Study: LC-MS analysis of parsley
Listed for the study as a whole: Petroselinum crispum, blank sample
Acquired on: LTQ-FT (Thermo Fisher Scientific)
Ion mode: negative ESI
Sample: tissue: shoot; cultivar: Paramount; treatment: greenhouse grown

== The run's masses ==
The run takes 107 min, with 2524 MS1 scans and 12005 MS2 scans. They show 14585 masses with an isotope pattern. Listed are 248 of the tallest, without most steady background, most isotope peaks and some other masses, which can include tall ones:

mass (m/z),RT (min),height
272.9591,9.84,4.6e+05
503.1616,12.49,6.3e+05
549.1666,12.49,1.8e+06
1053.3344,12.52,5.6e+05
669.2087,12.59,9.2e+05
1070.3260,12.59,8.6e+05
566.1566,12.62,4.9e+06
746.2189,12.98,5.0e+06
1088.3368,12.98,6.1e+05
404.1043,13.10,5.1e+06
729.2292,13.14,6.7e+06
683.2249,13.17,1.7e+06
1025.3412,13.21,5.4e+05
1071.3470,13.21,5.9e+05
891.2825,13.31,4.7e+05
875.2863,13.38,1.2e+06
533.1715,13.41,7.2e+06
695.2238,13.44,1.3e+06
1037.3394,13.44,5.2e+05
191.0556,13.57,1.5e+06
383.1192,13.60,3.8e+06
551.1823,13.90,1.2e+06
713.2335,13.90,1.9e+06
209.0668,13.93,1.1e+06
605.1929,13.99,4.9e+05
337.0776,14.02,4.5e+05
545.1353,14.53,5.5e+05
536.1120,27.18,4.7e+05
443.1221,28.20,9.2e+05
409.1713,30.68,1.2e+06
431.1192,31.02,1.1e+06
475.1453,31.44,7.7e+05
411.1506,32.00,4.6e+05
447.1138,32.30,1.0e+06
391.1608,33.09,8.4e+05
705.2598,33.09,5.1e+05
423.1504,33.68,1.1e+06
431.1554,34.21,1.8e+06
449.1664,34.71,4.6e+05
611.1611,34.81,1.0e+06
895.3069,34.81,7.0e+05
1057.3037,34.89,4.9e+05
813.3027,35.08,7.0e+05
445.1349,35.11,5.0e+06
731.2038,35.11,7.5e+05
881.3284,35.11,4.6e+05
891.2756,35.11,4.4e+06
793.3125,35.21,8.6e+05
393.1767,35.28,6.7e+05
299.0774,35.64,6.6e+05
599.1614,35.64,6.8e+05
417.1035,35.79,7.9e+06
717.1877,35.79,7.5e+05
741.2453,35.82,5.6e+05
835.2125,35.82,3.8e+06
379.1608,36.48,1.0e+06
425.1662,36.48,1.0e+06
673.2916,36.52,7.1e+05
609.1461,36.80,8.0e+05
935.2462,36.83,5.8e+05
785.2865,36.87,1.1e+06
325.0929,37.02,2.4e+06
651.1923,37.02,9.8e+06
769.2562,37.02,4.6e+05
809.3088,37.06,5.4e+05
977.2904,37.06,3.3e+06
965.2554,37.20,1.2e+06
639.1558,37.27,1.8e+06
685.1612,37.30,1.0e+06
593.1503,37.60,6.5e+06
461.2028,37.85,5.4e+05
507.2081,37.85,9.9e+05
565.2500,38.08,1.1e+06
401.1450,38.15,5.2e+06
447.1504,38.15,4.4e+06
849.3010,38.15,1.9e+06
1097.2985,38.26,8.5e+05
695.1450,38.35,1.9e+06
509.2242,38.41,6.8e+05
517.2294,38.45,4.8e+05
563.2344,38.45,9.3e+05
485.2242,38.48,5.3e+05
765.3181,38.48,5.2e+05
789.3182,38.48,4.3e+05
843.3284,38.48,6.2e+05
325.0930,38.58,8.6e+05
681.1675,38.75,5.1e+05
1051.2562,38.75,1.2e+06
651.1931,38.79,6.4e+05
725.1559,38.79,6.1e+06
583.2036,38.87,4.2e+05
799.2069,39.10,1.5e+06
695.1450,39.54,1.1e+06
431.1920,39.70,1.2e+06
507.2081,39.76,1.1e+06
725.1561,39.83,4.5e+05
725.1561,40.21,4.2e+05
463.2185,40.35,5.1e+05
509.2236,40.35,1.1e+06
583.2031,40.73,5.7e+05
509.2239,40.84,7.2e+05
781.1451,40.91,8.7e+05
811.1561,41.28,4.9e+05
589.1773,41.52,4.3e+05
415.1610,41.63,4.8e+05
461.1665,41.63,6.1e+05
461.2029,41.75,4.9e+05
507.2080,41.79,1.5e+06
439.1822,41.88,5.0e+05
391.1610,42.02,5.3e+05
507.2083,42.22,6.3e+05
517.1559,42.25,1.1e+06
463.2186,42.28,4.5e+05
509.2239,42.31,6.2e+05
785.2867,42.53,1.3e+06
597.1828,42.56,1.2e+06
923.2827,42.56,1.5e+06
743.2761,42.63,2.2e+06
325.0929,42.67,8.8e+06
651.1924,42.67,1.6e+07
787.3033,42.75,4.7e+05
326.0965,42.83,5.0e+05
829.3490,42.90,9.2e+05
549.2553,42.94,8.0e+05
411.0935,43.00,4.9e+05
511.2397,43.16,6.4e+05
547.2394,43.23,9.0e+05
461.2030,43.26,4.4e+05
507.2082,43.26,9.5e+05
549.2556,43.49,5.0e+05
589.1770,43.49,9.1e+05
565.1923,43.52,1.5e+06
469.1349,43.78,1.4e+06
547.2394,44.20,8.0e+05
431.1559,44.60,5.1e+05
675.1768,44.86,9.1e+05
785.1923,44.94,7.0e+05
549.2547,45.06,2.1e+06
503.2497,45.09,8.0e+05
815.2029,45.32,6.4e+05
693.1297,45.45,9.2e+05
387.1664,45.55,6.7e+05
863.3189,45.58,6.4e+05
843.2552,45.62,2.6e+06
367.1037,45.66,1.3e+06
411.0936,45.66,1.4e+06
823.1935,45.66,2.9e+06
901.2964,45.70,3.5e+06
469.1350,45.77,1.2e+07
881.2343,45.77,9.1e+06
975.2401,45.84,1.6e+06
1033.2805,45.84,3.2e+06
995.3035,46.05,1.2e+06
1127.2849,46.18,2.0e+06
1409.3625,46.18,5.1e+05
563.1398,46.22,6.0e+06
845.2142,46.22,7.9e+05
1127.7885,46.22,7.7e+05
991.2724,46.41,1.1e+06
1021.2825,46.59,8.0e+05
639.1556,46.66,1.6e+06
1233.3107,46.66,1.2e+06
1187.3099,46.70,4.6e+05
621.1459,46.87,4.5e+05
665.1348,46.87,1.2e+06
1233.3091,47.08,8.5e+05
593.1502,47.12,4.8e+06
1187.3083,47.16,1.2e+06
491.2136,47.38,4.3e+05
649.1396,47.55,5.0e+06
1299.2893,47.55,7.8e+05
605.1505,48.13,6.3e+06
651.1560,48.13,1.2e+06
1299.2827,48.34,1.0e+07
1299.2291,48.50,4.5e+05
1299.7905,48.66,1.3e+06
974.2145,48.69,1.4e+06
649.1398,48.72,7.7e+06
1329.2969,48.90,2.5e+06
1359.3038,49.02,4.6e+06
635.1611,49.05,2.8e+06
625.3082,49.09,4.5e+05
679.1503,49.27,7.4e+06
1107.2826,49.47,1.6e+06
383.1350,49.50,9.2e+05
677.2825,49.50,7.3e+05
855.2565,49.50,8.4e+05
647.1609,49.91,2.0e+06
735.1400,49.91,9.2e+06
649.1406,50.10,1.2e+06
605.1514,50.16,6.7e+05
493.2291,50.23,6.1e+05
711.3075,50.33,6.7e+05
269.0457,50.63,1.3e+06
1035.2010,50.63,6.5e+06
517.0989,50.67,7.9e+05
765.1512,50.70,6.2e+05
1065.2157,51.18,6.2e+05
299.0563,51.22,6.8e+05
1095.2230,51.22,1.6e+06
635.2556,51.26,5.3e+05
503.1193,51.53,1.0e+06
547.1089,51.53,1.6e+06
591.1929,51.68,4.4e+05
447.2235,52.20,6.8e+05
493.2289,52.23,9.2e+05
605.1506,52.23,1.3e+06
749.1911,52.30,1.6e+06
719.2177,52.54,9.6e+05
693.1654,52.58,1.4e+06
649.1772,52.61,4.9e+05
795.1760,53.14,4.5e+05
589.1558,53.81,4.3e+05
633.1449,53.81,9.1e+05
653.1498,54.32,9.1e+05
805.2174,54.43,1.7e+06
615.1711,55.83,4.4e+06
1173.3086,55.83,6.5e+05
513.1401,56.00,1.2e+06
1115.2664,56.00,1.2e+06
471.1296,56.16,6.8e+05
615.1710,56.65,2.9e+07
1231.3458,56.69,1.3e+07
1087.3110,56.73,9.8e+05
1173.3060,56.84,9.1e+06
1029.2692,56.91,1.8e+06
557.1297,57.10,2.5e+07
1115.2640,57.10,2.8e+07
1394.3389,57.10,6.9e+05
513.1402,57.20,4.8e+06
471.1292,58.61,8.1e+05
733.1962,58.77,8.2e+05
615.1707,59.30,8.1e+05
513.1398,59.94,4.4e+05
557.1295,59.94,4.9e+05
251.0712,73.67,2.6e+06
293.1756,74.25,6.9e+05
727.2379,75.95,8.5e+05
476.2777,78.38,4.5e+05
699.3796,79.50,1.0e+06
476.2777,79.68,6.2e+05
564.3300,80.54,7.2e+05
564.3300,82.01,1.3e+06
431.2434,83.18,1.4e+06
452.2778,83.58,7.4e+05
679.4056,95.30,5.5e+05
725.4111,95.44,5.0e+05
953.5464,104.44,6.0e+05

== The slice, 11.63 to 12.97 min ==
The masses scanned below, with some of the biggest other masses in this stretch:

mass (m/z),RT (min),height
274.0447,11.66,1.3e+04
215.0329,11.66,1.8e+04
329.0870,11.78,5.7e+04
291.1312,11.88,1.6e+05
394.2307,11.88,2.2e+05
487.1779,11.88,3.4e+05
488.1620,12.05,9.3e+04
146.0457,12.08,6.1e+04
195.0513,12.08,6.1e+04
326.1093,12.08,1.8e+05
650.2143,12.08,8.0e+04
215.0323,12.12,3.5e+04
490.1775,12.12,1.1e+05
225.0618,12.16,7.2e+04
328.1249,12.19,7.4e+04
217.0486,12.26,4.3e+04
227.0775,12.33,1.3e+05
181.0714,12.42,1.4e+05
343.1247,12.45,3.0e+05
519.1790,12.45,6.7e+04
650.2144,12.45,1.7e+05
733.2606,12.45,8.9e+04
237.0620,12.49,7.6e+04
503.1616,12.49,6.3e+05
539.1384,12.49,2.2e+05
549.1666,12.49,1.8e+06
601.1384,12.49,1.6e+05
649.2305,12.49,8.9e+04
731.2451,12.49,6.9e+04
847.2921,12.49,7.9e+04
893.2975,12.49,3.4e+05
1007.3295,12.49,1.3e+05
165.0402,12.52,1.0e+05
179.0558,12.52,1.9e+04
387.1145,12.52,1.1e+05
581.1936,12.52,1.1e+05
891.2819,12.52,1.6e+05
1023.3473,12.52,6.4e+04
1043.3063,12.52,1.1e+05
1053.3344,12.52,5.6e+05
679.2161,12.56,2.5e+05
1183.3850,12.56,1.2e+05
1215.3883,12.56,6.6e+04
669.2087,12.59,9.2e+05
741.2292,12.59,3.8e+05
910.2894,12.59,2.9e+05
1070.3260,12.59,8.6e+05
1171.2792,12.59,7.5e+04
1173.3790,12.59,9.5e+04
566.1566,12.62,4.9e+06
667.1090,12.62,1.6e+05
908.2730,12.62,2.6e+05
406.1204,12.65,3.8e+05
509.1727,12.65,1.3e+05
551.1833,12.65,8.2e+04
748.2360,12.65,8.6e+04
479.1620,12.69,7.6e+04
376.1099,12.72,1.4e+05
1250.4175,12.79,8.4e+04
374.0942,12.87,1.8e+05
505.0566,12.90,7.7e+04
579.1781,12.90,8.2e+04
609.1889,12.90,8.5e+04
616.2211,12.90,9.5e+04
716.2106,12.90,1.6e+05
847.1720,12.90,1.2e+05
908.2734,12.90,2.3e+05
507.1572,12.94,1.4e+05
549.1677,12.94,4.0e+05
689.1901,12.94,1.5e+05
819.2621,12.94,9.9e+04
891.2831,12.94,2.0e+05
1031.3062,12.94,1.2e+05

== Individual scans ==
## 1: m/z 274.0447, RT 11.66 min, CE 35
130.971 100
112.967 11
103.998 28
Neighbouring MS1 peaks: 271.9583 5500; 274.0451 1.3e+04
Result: Reads as inorganic or metal-containing ion. (p = 0.65)

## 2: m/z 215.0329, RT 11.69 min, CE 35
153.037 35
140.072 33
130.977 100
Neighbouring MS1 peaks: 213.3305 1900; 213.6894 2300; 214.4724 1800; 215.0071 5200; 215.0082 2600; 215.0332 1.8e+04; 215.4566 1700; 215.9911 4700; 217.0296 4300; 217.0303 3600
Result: Best ion formula, uncertain: C5H12O7P-. This scan alone may not settle the call. Much of the strong signal is not assigned to this ion.

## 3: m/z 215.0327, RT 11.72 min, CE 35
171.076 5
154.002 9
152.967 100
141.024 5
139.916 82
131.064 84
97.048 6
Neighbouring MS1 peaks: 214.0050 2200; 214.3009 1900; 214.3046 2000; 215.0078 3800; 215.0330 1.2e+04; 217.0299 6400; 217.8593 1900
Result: Best ion formula, uncertain: C5H12O7P-. This scan alone may not settle the call. Much of the strong signal is not assigned to this ion.

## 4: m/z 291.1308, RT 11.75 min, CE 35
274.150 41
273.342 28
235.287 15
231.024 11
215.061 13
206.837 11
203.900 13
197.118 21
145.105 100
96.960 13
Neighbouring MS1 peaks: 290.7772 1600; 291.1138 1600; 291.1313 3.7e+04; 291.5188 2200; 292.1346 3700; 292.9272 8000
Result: The ion is C10H19N4O6-. This scan alone may not settle the call. Much of the strong signal is not assigned to this ion.

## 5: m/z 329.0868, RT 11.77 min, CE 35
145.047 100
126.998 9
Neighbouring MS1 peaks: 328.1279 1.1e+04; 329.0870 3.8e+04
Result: Tentative formulas, best first: C13H12F3N4O3-, score 0.13.

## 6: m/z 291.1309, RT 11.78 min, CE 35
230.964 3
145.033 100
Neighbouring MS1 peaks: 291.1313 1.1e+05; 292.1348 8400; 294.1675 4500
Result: The ion is C10H19N4O6-. This scan alone may not settle the call. Much of the strong signal is not assigned to this ion.

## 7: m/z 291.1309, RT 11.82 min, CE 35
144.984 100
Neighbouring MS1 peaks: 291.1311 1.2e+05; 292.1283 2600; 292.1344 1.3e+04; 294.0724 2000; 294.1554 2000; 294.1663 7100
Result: The ion is C10H19N4O6-. This scan alone may not settle the call. Much of the strong signal is not assigned to this ion.

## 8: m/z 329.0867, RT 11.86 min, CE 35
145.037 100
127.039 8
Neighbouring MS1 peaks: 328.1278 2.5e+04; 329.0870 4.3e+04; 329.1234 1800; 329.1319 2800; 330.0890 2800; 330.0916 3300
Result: Tentative formulas, best first: C13H12F3N4O3-, score 0.50; C8H18N4O8P-, score 0.45.

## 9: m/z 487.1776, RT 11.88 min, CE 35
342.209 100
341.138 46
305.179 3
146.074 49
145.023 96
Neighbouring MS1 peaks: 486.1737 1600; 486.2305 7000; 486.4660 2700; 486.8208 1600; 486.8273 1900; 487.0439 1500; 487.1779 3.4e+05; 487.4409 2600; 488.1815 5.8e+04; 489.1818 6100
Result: Tentative formulas, best first: C25H26F3N4OS-, score 0.23.

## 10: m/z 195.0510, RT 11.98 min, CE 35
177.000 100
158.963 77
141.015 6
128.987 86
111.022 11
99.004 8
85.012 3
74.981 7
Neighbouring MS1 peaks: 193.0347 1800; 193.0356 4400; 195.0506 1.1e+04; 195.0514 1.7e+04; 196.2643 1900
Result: Best ion formula, uncertain: C6H11O7-. This scan alone may not settle the call. Much of the strong signal is not assigned to this ion.

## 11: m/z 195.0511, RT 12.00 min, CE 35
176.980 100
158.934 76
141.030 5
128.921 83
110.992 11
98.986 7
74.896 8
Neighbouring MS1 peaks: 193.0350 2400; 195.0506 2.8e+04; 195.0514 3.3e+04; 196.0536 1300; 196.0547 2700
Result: Best ion formula, uncertain: C6H11O7-. This scan alone may not settle the call. Much of the strong signal is not assigned to this ion.

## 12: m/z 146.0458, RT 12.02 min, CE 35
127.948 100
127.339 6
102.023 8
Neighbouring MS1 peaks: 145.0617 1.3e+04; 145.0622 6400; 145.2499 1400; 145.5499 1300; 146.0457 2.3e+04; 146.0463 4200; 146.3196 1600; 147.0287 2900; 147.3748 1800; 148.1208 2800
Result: Best ion formula, uncertain: C5H8NO4-. This scan alone may not settle the call. Much of the strong signal is not assigned to this ion.

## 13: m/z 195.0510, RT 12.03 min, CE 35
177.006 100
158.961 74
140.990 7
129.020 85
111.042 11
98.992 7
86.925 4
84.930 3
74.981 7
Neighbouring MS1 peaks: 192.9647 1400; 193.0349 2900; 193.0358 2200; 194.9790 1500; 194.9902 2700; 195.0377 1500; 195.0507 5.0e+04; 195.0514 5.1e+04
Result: The ion is C6H11O7-. Much of the strong signal is not assigned to this ion. The spectrum may be mixed.

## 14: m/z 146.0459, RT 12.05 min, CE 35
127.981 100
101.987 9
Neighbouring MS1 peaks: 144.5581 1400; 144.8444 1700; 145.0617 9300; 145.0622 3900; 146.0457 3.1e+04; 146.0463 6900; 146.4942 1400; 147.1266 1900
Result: Best ion formula, uncertain: C5H8NO4-. This scan alone may not settle the call. Much of the strong signal is not assigned to this ion.

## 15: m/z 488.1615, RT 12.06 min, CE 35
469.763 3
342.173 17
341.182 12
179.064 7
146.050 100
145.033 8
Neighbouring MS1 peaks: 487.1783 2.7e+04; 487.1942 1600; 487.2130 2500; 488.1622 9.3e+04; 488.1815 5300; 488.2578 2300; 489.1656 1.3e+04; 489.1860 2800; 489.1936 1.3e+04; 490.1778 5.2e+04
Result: Tentative formulas, best first: C20H31N3O7PS-, score 0.10.

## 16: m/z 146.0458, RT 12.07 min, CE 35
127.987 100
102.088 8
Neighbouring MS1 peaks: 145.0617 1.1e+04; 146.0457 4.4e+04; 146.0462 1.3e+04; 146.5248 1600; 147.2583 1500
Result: Best ion formula, uncertain: C5H8NO4-. This scan alone may not settle the call. Much of the strong signal is not assigned to this ion.

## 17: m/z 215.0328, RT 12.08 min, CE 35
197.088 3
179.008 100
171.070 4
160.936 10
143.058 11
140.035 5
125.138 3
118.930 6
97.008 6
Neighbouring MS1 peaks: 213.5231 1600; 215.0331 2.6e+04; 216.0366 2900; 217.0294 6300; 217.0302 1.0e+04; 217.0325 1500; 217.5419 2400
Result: Best ion formula, uncertain: C5H12O7P-. This scan alone may not settle the call.

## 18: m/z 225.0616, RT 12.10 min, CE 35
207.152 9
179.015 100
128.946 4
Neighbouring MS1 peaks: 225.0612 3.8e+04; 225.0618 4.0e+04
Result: Best ion formula, uncertain: C7H13O8-. This scan alone may not settle the call. Much of the strong signal is not assigned to this ion. The spectrum may be mixed.

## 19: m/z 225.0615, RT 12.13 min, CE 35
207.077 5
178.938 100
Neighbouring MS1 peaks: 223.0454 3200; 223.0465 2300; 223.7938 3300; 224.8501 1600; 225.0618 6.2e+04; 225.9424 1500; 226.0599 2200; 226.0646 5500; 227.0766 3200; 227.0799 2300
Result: Best ion formula, uncertain: C7H13O8-. This scan alone may not settle the call. Much of the strong signal is not assigned to this ion.

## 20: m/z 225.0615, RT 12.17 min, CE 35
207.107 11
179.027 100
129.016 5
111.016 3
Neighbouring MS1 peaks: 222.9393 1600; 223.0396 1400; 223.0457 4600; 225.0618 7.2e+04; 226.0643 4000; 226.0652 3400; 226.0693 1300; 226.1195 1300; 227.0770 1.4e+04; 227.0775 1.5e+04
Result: Best ion formula, uncertain: C7H13O8-. Much of the strong signal is not assigned to this ion.

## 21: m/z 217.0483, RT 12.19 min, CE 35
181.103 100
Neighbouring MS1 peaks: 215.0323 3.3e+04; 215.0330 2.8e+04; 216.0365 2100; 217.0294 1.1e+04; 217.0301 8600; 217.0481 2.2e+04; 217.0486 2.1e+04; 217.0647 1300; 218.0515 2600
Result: Best ion formula, uncertain: C6H14ClO6-. Another ion of the same compound would help confirm this. Much of the strong signal is not assigned to this ion. The spectrum may be mixed.

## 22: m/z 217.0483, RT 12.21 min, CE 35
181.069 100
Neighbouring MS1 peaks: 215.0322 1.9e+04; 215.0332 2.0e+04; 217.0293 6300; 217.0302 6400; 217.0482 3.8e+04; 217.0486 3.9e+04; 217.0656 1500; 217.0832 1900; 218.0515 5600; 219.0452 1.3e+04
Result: Best ion formula, uncertain: C6H14ClO6-. Another ion of the same compound would help confirm this. Much of the strong signal is not assigned to this ion. The spectrum may be mixed.

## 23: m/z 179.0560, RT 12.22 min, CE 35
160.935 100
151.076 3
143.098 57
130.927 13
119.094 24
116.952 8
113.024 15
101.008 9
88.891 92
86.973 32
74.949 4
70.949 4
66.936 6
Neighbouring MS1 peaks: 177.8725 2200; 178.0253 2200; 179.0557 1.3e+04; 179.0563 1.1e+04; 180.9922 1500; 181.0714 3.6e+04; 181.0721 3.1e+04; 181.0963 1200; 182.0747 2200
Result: Best ion formula, uncertain: C6H11O6-. Much of the strong signal is not assigned to this ion.

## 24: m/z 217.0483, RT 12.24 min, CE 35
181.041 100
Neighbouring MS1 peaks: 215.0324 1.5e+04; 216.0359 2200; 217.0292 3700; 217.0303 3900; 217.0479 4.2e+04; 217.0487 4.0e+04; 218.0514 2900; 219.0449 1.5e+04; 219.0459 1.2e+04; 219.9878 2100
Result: Best ion formula, uncertain: C6H14ClO6-. Another ion of the same compound would help confirm this. Much of the strong signal is not assigned to this ion. The spectrum may be mixed.

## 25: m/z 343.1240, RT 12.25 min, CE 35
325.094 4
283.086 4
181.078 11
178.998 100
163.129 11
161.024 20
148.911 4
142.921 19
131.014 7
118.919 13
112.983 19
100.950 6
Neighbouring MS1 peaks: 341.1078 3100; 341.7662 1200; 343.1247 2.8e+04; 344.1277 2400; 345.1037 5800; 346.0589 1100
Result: Best ion formula, uncertain: C12H23O11-. This scan alone may not settle the call. (p = 0.70).
Assigned peaks:
161.024: C9H5O3-

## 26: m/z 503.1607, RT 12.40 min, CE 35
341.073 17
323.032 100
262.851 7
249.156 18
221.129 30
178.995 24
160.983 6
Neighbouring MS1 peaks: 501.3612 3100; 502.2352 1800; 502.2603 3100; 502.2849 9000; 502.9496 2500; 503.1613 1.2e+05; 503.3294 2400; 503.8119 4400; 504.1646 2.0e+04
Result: Tentative formulas, best first: C26H26F3N2O3S-, score 0.40.

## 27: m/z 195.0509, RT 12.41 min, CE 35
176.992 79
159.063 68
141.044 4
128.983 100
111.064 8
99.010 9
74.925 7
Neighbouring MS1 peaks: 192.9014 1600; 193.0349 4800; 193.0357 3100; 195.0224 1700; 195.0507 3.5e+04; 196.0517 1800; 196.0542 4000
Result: The ion is C6H11O7-. Much of the strong signal is not assigned to this ion.

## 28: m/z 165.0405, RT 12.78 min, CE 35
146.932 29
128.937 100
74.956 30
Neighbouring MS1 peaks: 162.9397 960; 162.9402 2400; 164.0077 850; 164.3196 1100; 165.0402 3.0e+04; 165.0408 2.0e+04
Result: Best ion formula, uncertain: C5H9O6-. Much of the strong signal is not assigned to this ion.

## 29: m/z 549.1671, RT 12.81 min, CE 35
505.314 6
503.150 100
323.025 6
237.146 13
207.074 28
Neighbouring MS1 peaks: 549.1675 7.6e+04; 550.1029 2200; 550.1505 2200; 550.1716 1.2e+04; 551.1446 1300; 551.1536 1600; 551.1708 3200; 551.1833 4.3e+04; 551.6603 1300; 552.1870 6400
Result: Best ion formula, uncertain: C19H33O18-. This scan alone may not settle the call. Much of the strong signal is not assigned to this ion.

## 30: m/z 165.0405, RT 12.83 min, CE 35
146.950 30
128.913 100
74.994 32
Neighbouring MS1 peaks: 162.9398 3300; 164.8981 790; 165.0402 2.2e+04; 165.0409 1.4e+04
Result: Best ion formula, uncertain: C5H9O6-. This scan alone may not settle the call. Much of the strong signal is not assigned to this ion.

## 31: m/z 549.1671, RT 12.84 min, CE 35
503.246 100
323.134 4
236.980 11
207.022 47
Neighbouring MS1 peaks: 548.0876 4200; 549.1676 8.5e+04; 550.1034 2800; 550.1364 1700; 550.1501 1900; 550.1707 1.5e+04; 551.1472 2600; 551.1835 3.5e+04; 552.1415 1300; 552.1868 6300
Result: Best ion formula, uncertain: C19H33O18-. This scan alone may not settle the call. Much of the strong signal is not assigned to this ion.

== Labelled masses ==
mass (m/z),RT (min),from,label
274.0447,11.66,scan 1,probably an inorganic or metal-containing ion
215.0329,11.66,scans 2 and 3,tentatively C5H12O7P- (the spectrum may be mixed)
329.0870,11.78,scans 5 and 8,unknown
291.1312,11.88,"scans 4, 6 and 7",probably C10H19N4O6- (the spectrum may be mixed)
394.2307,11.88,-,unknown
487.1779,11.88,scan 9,unknown
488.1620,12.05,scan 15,unknown
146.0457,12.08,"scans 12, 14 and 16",tentatively C5H8NO4- (the spectrum may be mixed)
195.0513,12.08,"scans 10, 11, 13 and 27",tentatively C6H11O7- (the spectrum may be mixed)
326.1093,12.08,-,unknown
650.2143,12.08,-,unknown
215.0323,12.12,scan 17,tentatively C5H12O7P-
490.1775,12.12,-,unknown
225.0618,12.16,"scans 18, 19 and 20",tentatively C7H13O8- (the spectrum may be mixed)
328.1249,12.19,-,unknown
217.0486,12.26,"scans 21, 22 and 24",tentatively C6H14ClO6- (the spectrum may be mixed)
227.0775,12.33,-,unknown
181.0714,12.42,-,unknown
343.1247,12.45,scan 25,tentatively C12H23O11-
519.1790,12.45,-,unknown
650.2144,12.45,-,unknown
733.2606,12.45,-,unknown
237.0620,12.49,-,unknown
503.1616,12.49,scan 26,unknown
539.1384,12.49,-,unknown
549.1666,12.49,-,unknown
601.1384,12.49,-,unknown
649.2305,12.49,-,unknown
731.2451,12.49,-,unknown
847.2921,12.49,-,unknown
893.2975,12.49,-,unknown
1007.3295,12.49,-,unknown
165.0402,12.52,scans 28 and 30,tentatively C5H9O6- (the spectrum may be mixed)
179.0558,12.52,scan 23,tentatively C6H11O6- (the spectrum may be mixed)
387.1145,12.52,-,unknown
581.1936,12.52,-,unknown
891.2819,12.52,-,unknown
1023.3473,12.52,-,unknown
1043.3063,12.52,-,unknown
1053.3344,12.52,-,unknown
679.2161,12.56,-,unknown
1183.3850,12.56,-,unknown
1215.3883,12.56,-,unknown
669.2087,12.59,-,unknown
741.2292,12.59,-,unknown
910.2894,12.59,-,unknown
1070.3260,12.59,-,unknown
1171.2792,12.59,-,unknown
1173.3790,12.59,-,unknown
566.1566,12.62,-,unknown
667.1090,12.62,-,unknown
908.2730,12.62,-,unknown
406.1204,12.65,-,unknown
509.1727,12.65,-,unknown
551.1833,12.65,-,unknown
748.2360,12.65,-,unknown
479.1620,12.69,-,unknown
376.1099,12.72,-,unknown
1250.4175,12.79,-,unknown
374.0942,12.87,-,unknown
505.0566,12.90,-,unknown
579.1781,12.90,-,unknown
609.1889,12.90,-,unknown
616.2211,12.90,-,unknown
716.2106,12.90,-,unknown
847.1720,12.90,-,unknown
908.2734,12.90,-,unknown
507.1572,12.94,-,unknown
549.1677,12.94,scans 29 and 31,tentatively C19H33O18- (the spectrum may be mixed)
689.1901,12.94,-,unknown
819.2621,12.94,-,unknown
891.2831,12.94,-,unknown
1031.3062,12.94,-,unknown